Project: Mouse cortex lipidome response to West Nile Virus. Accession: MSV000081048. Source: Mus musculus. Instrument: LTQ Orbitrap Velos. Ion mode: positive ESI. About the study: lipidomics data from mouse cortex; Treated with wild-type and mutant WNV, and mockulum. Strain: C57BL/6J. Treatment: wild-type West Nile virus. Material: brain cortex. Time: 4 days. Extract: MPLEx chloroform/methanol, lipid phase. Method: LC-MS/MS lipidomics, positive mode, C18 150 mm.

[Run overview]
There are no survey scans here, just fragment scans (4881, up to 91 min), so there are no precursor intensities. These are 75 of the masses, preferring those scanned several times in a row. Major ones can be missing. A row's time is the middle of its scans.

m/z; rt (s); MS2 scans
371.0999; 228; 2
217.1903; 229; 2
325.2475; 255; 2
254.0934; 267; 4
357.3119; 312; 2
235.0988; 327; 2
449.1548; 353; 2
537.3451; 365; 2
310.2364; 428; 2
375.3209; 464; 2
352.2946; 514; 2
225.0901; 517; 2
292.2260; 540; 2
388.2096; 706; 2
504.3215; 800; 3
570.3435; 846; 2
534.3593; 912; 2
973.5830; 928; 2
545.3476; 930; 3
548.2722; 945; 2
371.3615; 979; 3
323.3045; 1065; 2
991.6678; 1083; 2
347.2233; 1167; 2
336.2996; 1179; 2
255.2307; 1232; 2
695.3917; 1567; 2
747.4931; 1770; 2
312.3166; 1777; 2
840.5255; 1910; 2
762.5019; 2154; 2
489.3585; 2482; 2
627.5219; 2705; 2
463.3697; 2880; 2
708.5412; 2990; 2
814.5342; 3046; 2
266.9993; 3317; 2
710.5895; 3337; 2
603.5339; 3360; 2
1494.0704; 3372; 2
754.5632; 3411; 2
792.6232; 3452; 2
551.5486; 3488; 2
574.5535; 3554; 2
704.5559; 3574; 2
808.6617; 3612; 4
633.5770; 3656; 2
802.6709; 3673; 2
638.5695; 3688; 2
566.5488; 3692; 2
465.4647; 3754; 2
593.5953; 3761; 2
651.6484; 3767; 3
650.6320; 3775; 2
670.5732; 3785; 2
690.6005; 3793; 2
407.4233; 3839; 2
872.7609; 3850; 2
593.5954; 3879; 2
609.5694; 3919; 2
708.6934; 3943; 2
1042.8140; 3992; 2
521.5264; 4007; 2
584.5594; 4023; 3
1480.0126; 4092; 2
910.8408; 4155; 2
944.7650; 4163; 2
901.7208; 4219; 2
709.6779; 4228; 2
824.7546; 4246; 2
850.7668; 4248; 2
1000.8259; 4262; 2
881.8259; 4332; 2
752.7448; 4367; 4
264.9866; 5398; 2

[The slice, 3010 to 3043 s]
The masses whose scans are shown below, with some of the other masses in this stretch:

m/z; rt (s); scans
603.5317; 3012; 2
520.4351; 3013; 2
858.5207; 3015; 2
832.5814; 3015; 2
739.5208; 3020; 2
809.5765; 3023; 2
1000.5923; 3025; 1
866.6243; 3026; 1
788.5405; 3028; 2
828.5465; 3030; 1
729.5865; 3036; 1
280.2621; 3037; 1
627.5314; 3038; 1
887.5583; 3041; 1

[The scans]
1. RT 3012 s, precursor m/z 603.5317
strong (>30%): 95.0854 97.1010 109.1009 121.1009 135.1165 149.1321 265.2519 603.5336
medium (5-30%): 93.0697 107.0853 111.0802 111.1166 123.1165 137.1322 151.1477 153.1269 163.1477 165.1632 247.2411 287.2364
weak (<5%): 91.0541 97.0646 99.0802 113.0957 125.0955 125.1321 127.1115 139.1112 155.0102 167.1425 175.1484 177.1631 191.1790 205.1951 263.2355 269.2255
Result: Likely formula C39H72O5 ([M+H-H2O]+, ion C39H71O4+). Class: Glycerolipids.
Peak assignments: 93.0697: C7H9+; 95.0854: C7H11+; 97.1010: C7H13+; 107.0853: C8H11+; 109.1009: C8H13+; 111.0802: C7H11O+; 111.1166: C8H15+; 121.1009: C9H13+; 123.1165: C9H15+; 135.1165: C10H15+; 137.1322: C10H17+; 149.1321: C11H17+; 151.1477: C11H19+; 153.1269: C10H17O+; 163.1477: C12H19+; 165.1632: C12H21+; 177.1631: C13H21+; 191.1790: C14H23+; 247.2411: C18H31+; 265.2519: C18H33O+; 287.2364: C20H31O+; 603.5336: precursor

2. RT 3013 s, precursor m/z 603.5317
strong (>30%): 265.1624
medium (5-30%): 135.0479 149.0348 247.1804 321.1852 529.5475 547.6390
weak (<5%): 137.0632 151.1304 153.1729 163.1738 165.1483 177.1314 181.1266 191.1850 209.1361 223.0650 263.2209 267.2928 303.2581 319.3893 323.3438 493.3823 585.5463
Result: Composition C39H71O4+; not identified further. This scan alone may not settle the call.

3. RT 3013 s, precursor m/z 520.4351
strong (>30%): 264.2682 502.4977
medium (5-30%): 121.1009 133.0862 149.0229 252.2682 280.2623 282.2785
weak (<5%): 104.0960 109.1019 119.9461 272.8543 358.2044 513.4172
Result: Fragments with one fitting formula: 133.0862 C6H13O3+, 121.1009 C9H13+. Formula: undetermined. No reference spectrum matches.

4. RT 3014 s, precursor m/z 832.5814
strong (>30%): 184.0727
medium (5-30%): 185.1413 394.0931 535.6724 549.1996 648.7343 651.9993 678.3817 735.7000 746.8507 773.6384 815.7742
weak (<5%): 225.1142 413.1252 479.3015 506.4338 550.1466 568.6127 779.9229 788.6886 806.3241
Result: Lipid: PC 40:7 (C48H82NO8P, [M+H]+).
Peak assignments: 184.0727: C5H15NO4P+

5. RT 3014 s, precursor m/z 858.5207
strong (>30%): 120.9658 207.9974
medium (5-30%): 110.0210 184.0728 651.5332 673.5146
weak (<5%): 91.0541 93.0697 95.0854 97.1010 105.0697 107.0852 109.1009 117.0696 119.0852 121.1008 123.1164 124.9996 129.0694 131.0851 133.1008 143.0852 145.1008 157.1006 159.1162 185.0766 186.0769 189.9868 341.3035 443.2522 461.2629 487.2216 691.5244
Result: Likely formula C46H78NO10P ([M+Na]+, ion C46H78NNaO10P+). Class: Glycerophospholipids.
Peak assignments: 91.0541: C7H7+; 95.0854: C7H11+; 110.0210: C3H5NNaO2+; 207.9974: C3H8NNaO6P+

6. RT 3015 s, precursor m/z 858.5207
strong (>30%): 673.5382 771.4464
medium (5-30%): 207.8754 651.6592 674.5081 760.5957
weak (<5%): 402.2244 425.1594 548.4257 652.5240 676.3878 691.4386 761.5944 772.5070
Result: Likely formula C46H78NO10P ([M+Na]+, ion C46H78NNaO10P+). Class: Glycerophospholipids. This scan alone may not settle the call.
Peak assignments: 771.4464: C41H67NNaO9P+•

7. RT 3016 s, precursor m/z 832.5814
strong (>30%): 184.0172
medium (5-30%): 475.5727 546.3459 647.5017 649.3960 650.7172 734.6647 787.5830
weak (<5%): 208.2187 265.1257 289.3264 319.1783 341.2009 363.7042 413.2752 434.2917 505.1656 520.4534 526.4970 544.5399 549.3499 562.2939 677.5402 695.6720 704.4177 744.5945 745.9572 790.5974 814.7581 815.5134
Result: Composition C48H83NO8P+; not identified further. This scan alone may not settle the call.

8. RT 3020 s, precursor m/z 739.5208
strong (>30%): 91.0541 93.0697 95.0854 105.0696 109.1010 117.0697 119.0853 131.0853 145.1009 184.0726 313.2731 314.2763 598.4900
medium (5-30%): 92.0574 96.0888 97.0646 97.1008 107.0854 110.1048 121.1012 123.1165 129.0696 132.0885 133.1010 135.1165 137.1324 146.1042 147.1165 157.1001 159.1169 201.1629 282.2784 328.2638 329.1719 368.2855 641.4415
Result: Fragments with one fitting formula: 159.1169 C12H15+, 157.1001 C12H13+, 147.1165 C11H15+, 145.1009 C11H13+, 137.1324 C10H17+, 135.1165 C10H15+, 133.1010 C10H13+, 131.0853 C10H11+, 129.0696 C10H9+, 123.1165 C9H15+, 121.1012 C9H13+, 119.0853 C9H11+, 117.0697 C9H9+, 109.1010 C8H13+, 107.0854 C8H11+, 105.0696 C8H9+, 97.1008 C7H13+, 97.0646 C6H9O+, 95.0854 C7H11+, 93.0697 C7H9+, 91.0541 C7H7+. Formula: undetermined. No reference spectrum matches.

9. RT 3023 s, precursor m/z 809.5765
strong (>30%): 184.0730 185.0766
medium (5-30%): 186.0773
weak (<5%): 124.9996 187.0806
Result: Likely the lipid PE 40:6 (C45H78NO8P, [M+NH4]+). This scan alone may not settle the call.
Peak assignments: 184.0730: C5H15NO4P+

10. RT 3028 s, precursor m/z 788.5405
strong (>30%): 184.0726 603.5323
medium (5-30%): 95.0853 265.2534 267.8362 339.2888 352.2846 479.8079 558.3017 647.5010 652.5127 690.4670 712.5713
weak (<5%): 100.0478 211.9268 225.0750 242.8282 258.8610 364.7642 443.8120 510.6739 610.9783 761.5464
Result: Lipid: PS 36:2 (C42H78NO10P, [M+H]+).
Peak assignments: 95.0853: C7H11+; 225.0750: C11H13O5+; 339.2888: C21H39O3+; 352.2846: C21H38NO3+; 603.5323: C39H71O4+; 647.5010: C36H72O7P+; 652.5127: C38H70NO7+; 690.4670: C36H69NO9P+ (C6H10O lost)

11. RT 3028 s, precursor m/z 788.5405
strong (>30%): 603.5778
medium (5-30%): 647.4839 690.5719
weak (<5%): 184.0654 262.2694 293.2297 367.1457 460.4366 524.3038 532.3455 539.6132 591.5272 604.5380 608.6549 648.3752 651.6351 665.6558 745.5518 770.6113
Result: Composition C42H79NO10P+; not identified further. This scan alone may not settle the call.

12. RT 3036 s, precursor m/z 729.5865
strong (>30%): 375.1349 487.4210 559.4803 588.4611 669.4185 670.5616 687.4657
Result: Ion formula probably C41H82N2O6P+. This scan alone may not settle the call.

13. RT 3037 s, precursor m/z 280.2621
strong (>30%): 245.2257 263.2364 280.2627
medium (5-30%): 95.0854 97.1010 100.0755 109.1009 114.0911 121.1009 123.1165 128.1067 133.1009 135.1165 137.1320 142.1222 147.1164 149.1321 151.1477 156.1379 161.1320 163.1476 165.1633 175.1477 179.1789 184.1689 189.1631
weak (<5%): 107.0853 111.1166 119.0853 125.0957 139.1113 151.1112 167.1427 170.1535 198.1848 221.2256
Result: Tentatively the lipid FA 18:2 amide (C18H33NO, [M+H]+).
Peak assignments: 95.0854: C7H11+; 97.1010: C7H13+; 100.0755: C5H10NO+; 107.0853: C8H11+; 109.1009: C8H13+; 114.0911: C6H12NO+; 119.0853: C9H11+; 121.1009: C9H13+; 123.1165: C9H15+; 128.1067: C7H14NO+; 133.1009: C10H13+; 135.1165: C10H15+; 137.1320: C10H17+; 142.1222: C8H16NO+; 147.1164: C11H15+; 149.1321: C11H17+; 151.1477: C11H19+; 156.1379: C9H18NO+; 163.1476: C12H19+; 165.1633: C12H21+; 170.1535: C10H20NO+; 179.1789: C13H23+; 184.1689: C11H22NO+ (C7H12 lost); 198.1848: C12H24NO+ (C6H10 lost); 221.2256: C16H29+ (C2H5NO lost); 245.2257: C18H29+ (H2O + NH3 lost); 263.2364: C18H31O+ (NH3 lost); 280.2627: precursor

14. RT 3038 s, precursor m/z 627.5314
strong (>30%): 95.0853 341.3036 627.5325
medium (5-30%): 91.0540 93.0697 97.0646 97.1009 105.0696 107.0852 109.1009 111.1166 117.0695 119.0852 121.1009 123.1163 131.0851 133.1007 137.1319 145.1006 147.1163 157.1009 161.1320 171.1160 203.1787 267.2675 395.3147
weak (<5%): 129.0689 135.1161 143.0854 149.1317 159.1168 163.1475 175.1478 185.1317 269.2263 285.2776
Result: Ion formula probably C41H71O4+.
Peak assignments: 91.0540: C7H7+; 93.0697: C7H9+; 95.0853: C7H11+; 97.0646: C6H9O+; 97.1009: C7H13+; 105.0696: C8H9+; 107.0852: C8H11+; 109.1009: C8H13+; 111.1166: C8H15+; 117.0695: C9H9+; 119.0852: C9H11+; 121.1009: C9H13+; 123.1163: C9H15+; 131.0851: C10H11+; 133.1007: C10H13+; 135.1161: C10H15+; 137.1319: C10H17+; 145.1006: C11H13+; 147.1163: C11H15+; 157.1009: C12H13+; 161.1320: C12H17+; 171.1160: C13H15+; 175.1478: C13H19+; 185.1317: C14H17+; 203.1787: C15H23+; 267.2675: C18H35O+; 269.2263: C20H29+; 341.3036: C21H41O3+; 395.3147: C24H43O4+; 627.5325: precursor

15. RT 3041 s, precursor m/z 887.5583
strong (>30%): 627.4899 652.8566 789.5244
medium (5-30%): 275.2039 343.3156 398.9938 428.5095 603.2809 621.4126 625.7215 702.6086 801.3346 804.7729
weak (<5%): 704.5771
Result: Tentatively the lipid PI 38:4 (C47H83O13P, [M+H]+). This scan alone may not settle the call.
Peak assignments: 621.4126: C32H62O9P+; 627.4899: C40H68O3P+; 789.5244: C42H78O11P+ (C5H6O2 lost)

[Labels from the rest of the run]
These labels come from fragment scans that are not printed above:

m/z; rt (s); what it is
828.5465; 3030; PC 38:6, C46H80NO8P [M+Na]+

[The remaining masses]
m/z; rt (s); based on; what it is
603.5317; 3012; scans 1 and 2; probably C39H72O5 [M+H-H2O]+
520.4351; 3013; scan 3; not assigned
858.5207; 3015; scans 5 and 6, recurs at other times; probably C46H78NO10P [M+Na]+ (perhaps background, or a peak's tail)
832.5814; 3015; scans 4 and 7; PC 40:7, C48H82NO8P [M+H]+
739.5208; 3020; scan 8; not assigned
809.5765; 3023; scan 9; likely PE 40:6, C45H78NO8P [M+NH4]+
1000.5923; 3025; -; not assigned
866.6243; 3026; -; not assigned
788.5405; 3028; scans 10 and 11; PS 36:2, C42H78NO10P [M+H]+
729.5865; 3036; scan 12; tentatively C41H82N2O6P+
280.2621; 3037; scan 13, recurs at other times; tentatively FA 18:2 amide, C18H33NO [M+H]+ (perhaps background, or a peak's tail)
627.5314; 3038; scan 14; tentatively C41H71O4+
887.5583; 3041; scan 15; tentatively PI 38:4, C47H83O13P [M+H]+